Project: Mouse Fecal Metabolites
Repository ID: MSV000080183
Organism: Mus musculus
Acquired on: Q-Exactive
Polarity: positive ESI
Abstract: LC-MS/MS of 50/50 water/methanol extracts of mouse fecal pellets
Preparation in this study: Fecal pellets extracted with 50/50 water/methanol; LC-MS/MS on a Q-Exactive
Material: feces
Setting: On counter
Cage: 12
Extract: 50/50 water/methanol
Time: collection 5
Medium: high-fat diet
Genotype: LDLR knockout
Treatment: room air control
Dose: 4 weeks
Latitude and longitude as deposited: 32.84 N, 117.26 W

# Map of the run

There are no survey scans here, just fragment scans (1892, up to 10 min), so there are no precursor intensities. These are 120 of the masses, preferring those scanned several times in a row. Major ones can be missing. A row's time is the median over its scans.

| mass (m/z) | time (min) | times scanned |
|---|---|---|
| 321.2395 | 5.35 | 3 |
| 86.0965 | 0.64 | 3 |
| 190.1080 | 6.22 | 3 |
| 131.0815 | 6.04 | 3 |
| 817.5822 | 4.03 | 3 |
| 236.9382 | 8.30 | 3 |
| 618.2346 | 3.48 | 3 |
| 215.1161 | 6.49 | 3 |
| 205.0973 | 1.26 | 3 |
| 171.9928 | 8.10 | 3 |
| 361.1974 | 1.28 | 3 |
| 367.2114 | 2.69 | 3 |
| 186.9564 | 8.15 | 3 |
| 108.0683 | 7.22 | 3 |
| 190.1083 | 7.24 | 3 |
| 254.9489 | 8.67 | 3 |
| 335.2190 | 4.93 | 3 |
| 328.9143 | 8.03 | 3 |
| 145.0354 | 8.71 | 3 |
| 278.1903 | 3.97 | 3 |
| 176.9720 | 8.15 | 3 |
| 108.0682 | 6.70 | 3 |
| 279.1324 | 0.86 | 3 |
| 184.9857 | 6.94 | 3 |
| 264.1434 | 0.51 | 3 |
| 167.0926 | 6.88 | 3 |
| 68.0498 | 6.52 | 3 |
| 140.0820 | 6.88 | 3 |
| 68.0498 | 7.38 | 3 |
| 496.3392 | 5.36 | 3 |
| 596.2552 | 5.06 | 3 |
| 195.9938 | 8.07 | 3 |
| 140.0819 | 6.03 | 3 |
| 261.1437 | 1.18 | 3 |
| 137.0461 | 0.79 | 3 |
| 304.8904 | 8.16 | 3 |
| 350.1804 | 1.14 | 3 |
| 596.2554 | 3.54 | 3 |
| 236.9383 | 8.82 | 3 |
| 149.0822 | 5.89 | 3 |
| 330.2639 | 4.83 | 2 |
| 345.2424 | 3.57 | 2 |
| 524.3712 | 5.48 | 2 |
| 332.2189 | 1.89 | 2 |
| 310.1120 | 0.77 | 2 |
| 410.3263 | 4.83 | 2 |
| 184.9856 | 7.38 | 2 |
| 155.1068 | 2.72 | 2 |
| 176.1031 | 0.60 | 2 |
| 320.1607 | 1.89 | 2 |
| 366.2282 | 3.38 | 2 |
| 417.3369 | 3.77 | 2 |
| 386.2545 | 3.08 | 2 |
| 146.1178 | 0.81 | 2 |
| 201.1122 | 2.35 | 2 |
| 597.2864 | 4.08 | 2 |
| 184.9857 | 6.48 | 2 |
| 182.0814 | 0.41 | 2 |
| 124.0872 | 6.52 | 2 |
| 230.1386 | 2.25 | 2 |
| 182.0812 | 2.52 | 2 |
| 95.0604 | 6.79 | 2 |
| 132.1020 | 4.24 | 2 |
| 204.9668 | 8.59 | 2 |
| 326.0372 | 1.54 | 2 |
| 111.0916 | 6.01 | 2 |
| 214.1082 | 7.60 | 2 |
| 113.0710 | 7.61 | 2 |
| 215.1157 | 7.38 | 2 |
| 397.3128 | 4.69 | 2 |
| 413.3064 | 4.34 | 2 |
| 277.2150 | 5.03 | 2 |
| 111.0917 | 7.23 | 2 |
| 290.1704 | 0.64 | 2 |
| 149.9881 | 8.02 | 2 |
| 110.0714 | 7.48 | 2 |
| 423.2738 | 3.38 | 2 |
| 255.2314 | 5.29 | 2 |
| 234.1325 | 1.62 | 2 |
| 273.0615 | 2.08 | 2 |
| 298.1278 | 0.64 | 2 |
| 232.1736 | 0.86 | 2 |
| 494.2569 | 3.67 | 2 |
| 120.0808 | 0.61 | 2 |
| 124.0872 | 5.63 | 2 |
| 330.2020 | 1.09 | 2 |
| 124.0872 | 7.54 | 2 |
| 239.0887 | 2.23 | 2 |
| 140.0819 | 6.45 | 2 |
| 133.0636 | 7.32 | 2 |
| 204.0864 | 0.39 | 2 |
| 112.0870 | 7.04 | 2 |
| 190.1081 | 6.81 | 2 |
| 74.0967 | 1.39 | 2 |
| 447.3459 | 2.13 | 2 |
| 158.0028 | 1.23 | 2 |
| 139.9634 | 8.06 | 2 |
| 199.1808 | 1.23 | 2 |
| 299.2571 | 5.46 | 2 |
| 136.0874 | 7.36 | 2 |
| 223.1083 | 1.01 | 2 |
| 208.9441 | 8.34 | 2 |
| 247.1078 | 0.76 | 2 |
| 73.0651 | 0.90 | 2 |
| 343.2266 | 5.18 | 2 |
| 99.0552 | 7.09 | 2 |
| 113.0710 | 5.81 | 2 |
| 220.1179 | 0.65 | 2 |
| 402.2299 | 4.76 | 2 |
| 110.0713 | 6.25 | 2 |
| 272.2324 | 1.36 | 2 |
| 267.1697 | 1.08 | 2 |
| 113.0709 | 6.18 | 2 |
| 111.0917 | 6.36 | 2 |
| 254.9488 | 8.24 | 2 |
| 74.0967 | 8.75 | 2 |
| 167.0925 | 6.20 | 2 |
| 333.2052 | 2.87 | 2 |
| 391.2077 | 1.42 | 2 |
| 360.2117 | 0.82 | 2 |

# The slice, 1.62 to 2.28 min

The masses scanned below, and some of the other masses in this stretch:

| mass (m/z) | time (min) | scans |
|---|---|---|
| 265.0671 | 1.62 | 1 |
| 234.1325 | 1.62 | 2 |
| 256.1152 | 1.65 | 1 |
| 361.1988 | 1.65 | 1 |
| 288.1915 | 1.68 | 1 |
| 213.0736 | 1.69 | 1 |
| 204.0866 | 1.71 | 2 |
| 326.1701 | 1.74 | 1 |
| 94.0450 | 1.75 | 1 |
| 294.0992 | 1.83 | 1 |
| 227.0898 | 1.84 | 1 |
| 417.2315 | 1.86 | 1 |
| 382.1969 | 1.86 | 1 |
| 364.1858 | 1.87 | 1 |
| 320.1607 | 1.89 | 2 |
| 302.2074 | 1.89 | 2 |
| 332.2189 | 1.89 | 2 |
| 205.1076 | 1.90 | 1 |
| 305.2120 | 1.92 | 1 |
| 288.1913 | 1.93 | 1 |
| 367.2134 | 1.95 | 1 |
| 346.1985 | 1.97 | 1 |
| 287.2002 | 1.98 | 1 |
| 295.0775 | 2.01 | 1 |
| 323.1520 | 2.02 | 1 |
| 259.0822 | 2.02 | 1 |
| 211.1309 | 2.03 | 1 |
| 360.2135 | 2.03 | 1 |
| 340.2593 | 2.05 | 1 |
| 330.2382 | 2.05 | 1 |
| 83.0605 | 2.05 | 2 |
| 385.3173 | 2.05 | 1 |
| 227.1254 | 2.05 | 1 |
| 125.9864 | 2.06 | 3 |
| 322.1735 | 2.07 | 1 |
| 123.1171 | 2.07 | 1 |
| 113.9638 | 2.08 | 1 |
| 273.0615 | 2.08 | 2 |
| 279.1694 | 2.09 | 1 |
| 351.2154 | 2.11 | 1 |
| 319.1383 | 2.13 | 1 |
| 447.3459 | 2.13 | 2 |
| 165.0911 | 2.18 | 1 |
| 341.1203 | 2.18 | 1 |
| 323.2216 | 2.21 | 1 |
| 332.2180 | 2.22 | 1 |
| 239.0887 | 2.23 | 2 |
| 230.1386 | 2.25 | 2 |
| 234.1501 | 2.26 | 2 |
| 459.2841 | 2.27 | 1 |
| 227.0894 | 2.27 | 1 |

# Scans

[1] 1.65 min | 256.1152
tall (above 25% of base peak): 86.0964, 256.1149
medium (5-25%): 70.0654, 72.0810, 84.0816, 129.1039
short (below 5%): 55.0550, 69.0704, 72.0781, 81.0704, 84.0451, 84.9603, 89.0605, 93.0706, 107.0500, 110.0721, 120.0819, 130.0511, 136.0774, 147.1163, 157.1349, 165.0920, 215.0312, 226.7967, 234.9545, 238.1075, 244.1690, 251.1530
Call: Ion C10H19NNaO5+, likely [M+Na]+ of C10H19NO5; structure open. Estimated probability 0.91. Likely class: Carboxylic acids and derivatives. Another ion of the same compound would help confirm this.
Peak formulas, by exact mass: 55.0550 = C4H7+ | 69.0704 = C5H9+ | 70.0654 = C4H8N+ | 72.0810 = C4H10N+ | 81.0704 = C6H9+ | 84.0451 = C4H6NO+ | 84.0816 = C5H10N+ | 86.0964 = C5H12N+ | 89.0605 = C4H9O2+ | 93.0706 = C7H9+ | 107.0500 = C7H7O+ | 120.0819 = C8H10N+ | 130.0511 = C5H8NO3+ | 165.0920 = C10H13O2+ | 256.1149 = precursor

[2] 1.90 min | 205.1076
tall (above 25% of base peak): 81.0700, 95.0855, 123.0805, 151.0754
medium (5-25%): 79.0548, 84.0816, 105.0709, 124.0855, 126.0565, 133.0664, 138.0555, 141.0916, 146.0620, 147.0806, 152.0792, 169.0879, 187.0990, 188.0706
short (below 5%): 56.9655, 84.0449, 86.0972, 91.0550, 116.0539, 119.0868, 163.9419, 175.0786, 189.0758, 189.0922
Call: Ion C9H17O5+, likely [M+H]+ of C9H16O5; structure open. Estimated probability 0.97.
Peak formulas, by exact mass: 79.0548 = C6H7+ | 81.0700 = C6H9+ | 91.0550 = C7H7+ | 95.0855 = C7H11+ | 105.0709 = C8H9+ | 123.0805 = C8H11O+ | 141.0916 = C8H13O2+ (loss of CH2O2 + H2O) | 151.0754 = C9H11O2+ (loss of 3 H2O)
Chance of each structure for C9H16O5 [M+H]+: 4-hydroxynonanedioic acid, O=C(O)CCCCC(O)CCC(=O)O 0.14 | 3-hydroxynonanedioic acid, O=C(O)CCCCCC(O)CC(=O)O (in silico) 0.03 | none of these 0.83

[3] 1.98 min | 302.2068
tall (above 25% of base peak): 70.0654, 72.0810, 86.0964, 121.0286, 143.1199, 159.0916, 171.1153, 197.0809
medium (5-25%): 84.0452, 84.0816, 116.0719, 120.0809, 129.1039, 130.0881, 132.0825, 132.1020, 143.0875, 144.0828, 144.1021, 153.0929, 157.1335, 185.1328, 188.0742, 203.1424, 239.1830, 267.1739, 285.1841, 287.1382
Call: Ion formula probably C14H28N3O4+. Estimated probability 0.56.
Peak formulas, by exact mass: 70.0654 = C4H8N+ | 72.0810 = C4H10N+ | 84.0452 = C4H6NO+ | 84.0816 = C5H10N+ | 86.0964 = C5H12N+ | 116.0719 = C5H10NO2+ | 120.0809 = C8H10N+ | 121.0286 = C7H5O2+ | 132.1020 = C6H14NO2+ | 144.1021 = C7H14NO2+ | 157.1335 = C8H17N2O+ | 159.0916 = C10H11N2+
Chance of each structure for C14H27N3O4 [M+H]+: Val-Ala-Leu, CC(C)CC(NC(=O)C(C)NC(=O)C(N)C(C)C)C(=O)O 0.15 | Ala-Val-Leu, CC(C)CC(NC(=O)C(NC(=O)C(C)N)C(C)C)C(=O)O 0.06 | Val-Ala-Ile, CCC(C)C(NC(=O)C(C)NC(=O)C(N)C(C)C)C(=O)O 0.04 | Ala-Val-Ile, CCC(C)C(NC(=O)C(NC(=O)C(C)N)C(C)C)C(=O)O 0.04 | Gly-Ile-Ile, CCC(C)C(NC(=O)C(NC(=O)CN)C(C)CC)C(=O)O 0.04 | none of these 0.67

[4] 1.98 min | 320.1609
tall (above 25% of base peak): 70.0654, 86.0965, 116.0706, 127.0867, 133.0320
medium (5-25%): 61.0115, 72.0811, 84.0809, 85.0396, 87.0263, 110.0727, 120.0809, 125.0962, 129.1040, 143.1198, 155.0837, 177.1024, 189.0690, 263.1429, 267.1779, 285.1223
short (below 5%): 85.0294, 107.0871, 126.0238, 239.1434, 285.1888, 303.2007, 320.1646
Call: Ion formula probably C13H26N3O4S+. Estimated probability 0.63.
Peak formulas, by exact mass: 61.0115 = C2H5S+ | 70.0654 = C4H8N+ | 72.0811 = C4H10N+ | 84.0809 = C5H10N+ | 85.0294 = C4H5O2+ | 85.0396 = C3H5N2O+ | 86.0965 = C5H12N+ | 87.0263 = C4H7S+ | 116.0706 = C5H10NO2+ | 120.0809 = C8H10N+ | 125.0962 = C8H13O+ | 127.0867 = C6H11N2O+ | 133.0320 = C5H9O2S+ | 177.1024 = C10H13N2O+ | 189.0690 = C7H13N2O2S+ | 263.1429 = C11H23N2O3S+ (loss of C2H3NO) | 320.1646 = precursor

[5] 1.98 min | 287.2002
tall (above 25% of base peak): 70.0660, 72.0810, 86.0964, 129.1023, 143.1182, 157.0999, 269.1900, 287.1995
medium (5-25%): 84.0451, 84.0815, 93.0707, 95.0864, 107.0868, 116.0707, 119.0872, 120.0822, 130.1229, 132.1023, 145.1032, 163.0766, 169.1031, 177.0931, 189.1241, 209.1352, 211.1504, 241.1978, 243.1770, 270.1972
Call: Precursor loses H2O to 269.1900. By mass alone: 107.0868 C8H11+, 95.0864 C7H11+, 93.0707 C7H9+, 86.0964 C5H12N+, 84.0815 C5H10N+, 84.0451 C4H6NO+, 72.0810 C4H10N+, 70.0660 C4H8N+. Possible markers: 86.0964 (leucine or isoleucine immonium), 70.0660 (proline immonium). No formula scored well. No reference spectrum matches.

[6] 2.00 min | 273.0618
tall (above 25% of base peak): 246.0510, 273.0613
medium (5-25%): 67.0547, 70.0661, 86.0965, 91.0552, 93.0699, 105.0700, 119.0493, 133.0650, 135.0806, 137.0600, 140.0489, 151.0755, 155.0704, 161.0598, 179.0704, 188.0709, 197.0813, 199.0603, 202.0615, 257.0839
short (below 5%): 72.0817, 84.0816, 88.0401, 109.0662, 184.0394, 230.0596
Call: Ion C12H9N4O4+, likely [M+H]+ of C12H8N4O4; structure open.

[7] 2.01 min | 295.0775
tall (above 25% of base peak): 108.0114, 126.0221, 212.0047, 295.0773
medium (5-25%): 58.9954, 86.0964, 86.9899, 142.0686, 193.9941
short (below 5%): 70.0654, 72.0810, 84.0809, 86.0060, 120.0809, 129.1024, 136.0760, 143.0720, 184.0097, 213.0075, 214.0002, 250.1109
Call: Ion C10H19N2O4S2+, likely [M+H]+ of C10H18N2O4S2; structure open. Estimated probability 0.81. Likely class: Carboxylic acids and derivatives.
Peak formulas, by exact mass: 58.9954 = C2H3S+ | 72.0810 = C4H10N+ | 84.0809 = C5H10N+ | 86.0060 = C3H4NS+ | 86.0964 = C5H12N+ | 86.9899 = C3H3OS+ | 108.0114 = C2H6NO2S+ | 126.0221 = C2H8NO3S+ | 142.0686 = C7H12NS+ | 193.9941 = C5H8NO3S2+ | 212.0047 = C5H10NO4S2+ (loss of C5H9N) | 214.0002 = C8H8NO2S2+ | 295.0773 = precursor
Chance of each structure for C10H18N2O4S2 [M+H]+: CCC(C)C1=NC(C(=O)NCCS(=O)(=O)O)CS1 0.48 | none of these 0.52

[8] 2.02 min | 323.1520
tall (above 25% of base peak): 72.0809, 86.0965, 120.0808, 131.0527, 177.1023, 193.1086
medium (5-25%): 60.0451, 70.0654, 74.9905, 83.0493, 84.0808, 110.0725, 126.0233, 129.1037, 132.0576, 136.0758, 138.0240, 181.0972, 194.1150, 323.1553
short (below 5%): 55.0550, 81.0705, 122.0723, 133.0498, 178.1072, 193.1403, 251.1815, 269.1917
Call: By mass alone: 120.0808 C8H10N+, 86.0965 C5H12N+, 84.0808 C5H10N+, 72.0809 C4H10N+, 70.0654 C4H8N+, 60.0451 C2H6NO+. Possible markers: 120.0808 (phenylalanine immonium), 86.0965 (leucine or isoleucine immonium), 70.0654 (proline immonium). No formula scored well. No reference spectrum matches.

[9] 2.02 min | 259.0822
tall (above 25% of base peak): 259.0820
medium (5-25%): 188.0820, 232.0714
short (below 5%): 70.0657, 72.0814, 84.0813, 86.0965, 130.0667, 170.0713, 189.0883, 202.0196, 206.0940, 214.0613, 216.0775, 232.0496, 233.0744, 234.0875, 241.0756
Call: Ion C12H11N4O3+, likely [M+H]+ of C12H10N4O3; structure open. Estimated probability 0.84. Likely class: Pteridines and derivatives.
Peak formulas, by exact mass: 170.0713 = C10H8N3+ (loss of C2H3NO3) | 188.0820 = C10H10N3O+ (loss of C2HNO2) | 214.0613 = C11H8N3O2+ (loss of CH3NO) | 216.0775 = C11H10N3O2+ (loss of HNCO) | 232.0714 = C11H10N3O3+ (loss of HCN) | 259.0820 = precursor
Chance of each structure for C12H10N4O3 [M+H]+: 11-hydroxylumichrome, Cc1cc2nc3[nH]c(=O)[nH]c(=O)c3nc2cc1CO 0.17 | 8-methoxy-7-methyl-1H-benzo[g]pteridine-2,4-dione, COc1cc2nc3[nH]c(=O)[nH]c(=O)c3nc2cc1C 0.04 | 8-(hydroxymethyl)-7-methyl-1H-benzo[g]pteridine-2,4-dione, Cc1cc2nc3c(=O)[nH]c(=O)nc-3[nH]c2cc1CO (in silico) 0.03 | none of these 0.76

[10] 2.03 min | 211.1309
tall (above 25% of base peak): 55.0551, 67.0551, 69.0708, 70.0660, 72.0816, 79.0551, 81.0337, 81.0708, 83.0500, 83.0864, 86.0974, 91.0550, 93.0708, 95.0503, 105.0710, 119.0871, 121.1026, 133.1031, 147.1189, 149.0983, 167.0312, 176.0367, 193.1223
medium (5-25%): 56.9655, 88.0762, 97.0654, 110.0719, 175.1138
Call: By mass alone: 88.0762 C4H10NO+, 86.0974 C5H12N+, 83.0864 C6H11+, 72.0816 C4H10N+, 69.0708 C5H9+, 55.0551 C4H7+. Possible markers: 86.0974 (leucine or isoleucine immonium). No formula scored well. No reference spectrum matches.

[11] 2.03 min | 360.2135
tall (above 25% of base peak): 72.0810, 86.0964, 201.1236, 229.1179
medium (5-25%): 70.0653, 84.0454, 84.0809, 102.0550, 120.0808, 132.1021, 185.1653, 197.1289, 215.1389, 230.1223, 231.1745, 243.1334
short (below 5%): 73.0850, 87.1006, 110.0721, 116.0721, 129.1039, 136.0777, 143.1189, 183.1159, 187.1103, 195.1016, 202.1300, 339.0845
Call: Ion C16H30N3O6+, likely [M+H]+ of C16H29N3O6; structure open. Estimated probability 0.99.
Peak formulas, by exact mass: 70.0653 = C4H8N+ | 72.0810 = C4H10N+ | 84.0454 = C4H6NO+ | 84.0809 = C5H10N+ | 86.0964 = C5H12N+ | 102.0550 = C4H8NO2+ | 120.0808 = C8H10N+ | 132.1021 = C6H14NO2+ | 183.1159 = C14H15+ | 185.1653 = C10H21N2O+ | 197.1289 = C10H17N2O2+ | 201.1236 = C9H17N2O3+ | 215.1389 = C10H19N2O3+ | 229.1179 = C10H17N2O4+ | 243.1334 = C11H19N2O4+
Chance of each structure for C16H29N3O6 [M+H]+: Val-Glu-Ile, CCC(C)C(NC(=O)C(CCC(=O)O)NC(=O)C(N)C(C)C)C(=O)O 0.07 | Glu-Val-Ile, CCC(C)C(NC(=O)C(NC(=O)C(N)CCC(=O)O)C(C)C)C(=O)O 0.03 | none of these 0.90

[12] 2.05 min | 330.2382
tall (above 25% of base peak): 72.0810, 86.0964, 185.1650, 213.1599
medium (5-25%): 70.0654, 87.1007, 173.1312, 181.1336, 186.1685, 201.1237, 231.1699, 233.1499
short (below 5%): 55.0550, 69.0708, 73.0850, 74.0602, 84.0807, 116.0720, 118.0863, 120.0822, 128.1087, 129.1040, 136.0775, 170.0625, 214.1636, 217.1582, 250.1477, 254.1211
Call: Ion C16H32N3O4+, likely [M+H]+ of C16H31N3O4; structure open. Estimated probability 0.99.
Peak formulas, by exact mass: 70.0654 = C4H8N+ | 72.0810 = C4H10N+ | 74.0602 = C3H8NO+ | 86.0964 = C5H12N+ | 173.1312 = C13H17+ | 181.1336 = C10H17N2O+ | 185.1650 = C10H21N2O+ | 201.1237 = C9H17N2O3+ | 213.1599 = C11H21N2O2+ | 231.1699 = C11H23N2O3+ (loss of C5H9NO) | 233.1499 = C10H21N2O4+ (loss of C6H11N)
Chance of each structure for C16H31N3O4 [M+H]+: Leu-Val-Val, CC(C)CC(N)C(=O)NC(C(=O)NC(C(=O)O)C(C)C)C(C)C 0.11 | Ile-Val-Val, CCC(C)C(N)C(=O)NC(C(=O)NC(C(=O)O)C(C)C)C(C)C 0.05 | Val-Ile-Val, CCC(C)C(NC(=O)C(N)C(C)C)C(=O)NC(C(=O)O)C(C)C 0.05 | Val-Leu-Val, CC(C)CC(NC(=O)C(N)C(C)C)C(=O)NC(C(=O)O)C(C)C 0.03 | none of these 0.76

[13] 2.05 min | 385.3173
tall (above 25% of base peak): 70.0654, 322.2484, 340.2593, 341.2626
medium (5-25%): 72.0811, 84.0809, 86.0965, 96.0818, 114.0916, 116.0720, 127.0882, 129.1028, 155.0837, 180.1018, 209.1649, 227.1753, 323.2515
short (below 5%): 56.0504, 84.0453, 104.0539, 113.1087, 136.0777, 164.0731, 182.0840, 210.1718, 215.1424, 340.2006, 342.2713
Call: Precursor loses C2H7N to 340.2593. By mass alone: 96.0818 C6H10N+, 86.0965 C5H12N+, 84.0809 C5H10N+, 72.0811 C4H10N+, 70.0654 C4H8N+. Possible markers: 86.0965 (leucine or isoleucine immonium), 70.0654 (proline immonium). No formula scored well. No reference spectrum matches.

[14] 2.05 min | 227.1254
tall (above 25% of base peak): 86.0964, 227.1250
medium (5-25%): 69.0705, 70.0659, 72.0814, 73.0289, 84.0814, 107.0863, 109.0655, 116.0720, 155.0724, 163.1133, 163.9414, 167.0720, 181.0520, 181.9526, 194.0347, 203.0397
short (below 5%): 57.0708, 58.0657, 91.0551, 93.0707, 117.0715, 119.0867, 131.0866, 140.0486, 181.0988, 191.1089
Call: By mass alone: 86.0964 C5H12N+, 84.0814 C5H10N+, 73.0289 C3H5O2+, 72.0814 C4H10N+, 69.0705 C5H9+, 58.0657 C3H8N+, 57.0708 C4H9+. Possible markers: 86.0964 (leucine or isoleucine immonium), 84.0814 (lysine or pipecolate immonium). No formula scored well. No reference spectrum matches.

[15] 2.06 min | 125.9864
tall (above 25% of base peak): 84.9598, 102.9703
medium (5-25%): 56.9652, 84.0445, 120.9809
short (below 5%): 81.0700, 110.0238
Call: Likely calcium adduct ion: CaC3H4NO2+. Estimated probability 0.65.

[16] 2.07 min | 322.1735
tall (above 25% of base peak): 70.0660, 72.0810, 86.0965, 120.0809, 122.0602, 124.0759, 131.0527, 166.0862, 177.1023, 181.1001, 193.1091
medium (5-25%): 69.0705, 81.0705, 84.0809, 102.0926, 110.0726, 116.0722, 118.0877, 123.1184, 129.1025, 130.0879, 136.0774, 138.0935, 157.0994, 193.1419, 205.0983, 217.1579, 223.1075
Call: Ion C16H24N3O4+, likely [M+H]+ of C16H23N3O4; structure open. A better scan would help confirm this. Estimated probability 0.71.
Peak formulas, by exact mass: 69.0705 = C5H9+ | 70.0660 = C4H8N+ | 72.0810 = C4H10N+ | 81.0705 = C6H9+ | 84.0809 = C5H10N+ | 86.0965 = C5H12N+ | 102.0926 = C5H12NO+ | 120.0809 = C8H10N+ | 122.0602 = C7H8NO+ | 124.0759 = C7H10NO+ | 129.1025 = C6H13N2O+ | 166.0862 = C9H12NO2+ | 177.1023 = C10H13N2O+ | 181.1001 = C14H13+ | 205.0983 = C11H13N2O2+ | 217.1579 = C15H21O+ | 223.1075 = C11H15N2O3+ (loss of C5H9NO)

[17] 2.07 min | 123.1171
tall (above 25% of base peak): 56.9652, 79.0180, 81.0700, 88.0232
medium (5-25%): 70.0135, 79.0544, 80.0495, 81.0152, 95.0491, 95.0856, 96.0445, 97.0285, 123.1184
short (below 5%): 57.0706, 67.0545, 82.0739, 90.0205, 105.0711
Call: Ion formula probably C9H15+. Some main peaks are unassigned, so the spectrum may be mixed.

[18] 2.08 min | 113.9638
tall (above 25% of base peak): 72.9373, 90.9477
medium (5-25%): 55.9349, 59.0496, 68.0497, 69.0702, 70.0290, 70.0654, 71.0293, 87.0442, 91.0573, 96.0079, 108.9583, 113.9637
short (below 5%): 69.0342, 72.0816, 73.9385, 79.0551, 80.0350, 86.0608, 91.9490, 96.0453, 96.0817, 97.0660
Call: Likely iron adduct ion: FeC2H4NO+. Estimated probability 0.97.

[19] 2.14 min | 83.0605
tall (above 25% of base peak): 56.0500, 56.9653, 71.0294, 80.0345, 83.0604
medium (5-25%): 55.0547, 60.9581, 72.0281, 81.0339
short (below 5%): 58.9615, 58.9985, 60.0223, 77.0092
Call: The ion is C4H7N2+. A better scan would help confirm this. Some main peaks are unassigned, so the spectrum may be mixed.

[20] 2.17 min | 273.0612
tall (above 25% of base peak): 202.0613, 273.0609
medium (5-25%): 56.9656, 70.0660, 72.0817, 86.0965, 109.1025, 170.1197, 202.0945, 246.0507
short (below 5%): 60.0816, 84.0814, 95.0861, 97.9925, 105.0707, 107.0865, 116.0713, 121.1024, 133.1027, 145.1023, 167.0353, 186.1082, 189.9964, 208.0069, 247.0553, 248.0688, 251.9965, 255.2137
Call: Ion formula probably C12H9N4O4+. A better scan would help confirm this.

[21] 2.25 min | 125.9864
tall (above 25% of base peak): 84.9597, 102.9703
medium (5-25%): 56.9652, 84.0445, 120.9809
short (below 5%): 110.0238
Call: Likely calcium adduct ion: CaC3H4NO2+. Estimated probability 0.65.

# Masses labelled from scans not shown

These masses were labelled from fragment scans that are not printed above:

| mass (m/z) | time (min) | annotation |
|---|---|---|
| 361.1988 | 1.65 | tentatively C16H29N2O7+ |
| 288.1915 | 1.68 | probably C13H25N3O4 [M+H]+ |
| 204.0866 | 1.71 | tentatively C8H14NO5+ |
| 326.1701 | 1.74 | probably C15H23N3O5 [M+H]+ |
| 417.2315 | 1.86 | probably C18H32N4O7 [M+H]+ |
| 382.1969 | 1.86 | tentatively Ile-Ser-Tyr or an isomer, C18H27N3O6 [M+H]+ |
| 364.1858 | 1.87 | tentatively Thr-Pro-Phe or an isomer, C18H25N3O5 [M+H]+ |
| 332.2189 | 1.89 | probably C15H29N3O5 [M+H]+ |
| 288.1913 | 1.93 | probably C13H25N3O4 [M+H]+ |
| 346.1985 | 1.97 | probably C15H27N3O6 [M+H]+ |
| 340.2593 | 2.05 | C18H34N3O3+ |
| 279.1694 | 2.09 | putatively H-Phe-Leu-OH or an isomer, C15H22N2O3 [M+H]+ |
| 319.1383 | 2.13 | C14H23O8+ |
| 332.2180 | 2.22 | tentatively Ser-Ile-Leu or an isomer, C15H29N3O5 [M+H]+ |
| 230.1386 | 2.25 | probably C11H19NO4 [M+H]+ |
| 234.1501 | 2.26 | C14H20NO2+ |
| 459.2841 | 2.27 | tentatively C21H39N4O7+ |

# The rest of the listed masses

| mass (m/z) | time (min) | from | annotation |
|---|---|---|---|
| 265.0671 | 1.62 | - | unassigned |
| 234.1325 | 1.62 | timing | probably [M+H]+ of the molecule that gives 256.1152 (C10H19NO5) |
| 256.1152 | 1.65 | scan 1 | probably C10H19NO5 [M+Na]+ |
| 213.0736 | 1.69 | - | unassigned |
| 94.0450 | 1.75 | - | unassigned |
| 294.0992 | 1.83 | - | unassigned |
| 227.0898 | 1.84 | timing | probably [M+Na]+ of the molecule that gives 205.1076 (C9H16O5) |
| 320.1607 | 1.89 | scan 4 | tentatively C13H26N3O4S+ |
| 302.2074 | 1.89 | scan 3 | tentatively C14H28N3O4+ |
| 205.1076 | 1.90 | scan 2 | probably C9H16O5 [M+H]+ |
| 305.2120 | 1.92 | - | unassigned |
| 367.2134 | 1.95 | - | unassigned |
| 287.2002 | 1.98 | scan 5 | unassigned |
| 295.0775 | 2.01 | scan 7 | probably C10H18N2O4S2 [M+H]+ |
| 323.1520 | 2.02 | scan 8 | unassigned |
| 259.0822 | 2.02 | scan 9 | probably C12H10N4O3 [M+H]+ |
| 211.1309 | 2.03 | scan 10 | unassigned |
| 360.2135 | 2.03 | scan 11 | probably C16H29N3O6 [M+H]+ |
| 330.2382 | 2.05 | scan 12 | probably C16H31N3O4 [M+H]+ |
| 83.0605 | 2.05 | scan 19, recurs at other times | probably C4H7N2+ (the spectrum may be mixed) (perhaps background, or a peak's tail) |
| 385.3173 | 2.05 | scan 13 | unassigned |
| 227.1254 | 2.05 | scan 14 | unassigned |
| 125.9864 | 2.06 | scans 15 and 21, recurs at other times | probably a calcium adduct ion (perhaps background, or a peak's tail) |
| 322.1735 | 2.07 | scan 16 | probably C16H23N3O4 [M+H]+ |
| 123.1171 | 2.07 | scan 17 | tentatively C9H15+ (the spectrum may be mixed) |
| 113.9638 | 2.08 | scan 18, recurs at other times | probably an iron adduct ion (perhaps background, or a peak's tail) |
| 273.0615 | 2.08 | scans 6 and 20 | probably C12H8N4O4 [M+H]+ |
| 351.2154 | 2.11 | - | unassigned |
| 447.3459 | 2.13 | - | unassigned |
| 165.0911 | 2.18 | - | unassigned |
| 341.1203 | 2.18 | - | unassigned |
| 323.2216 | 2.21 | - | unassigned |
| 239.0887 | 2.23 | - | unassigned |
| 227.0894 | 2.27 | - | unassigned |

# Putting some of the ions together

- At 1.65 min, 2 masses probably come from one molecule, C10H19NO5: 256.1152 [M+Na]+ and 234.1325 [M+H]+.
- At 1.90 min, 2 masses probably come from one molecule, C9H16O5: 205.1076 [M+H]+ and 227.0898 [M+Na]+.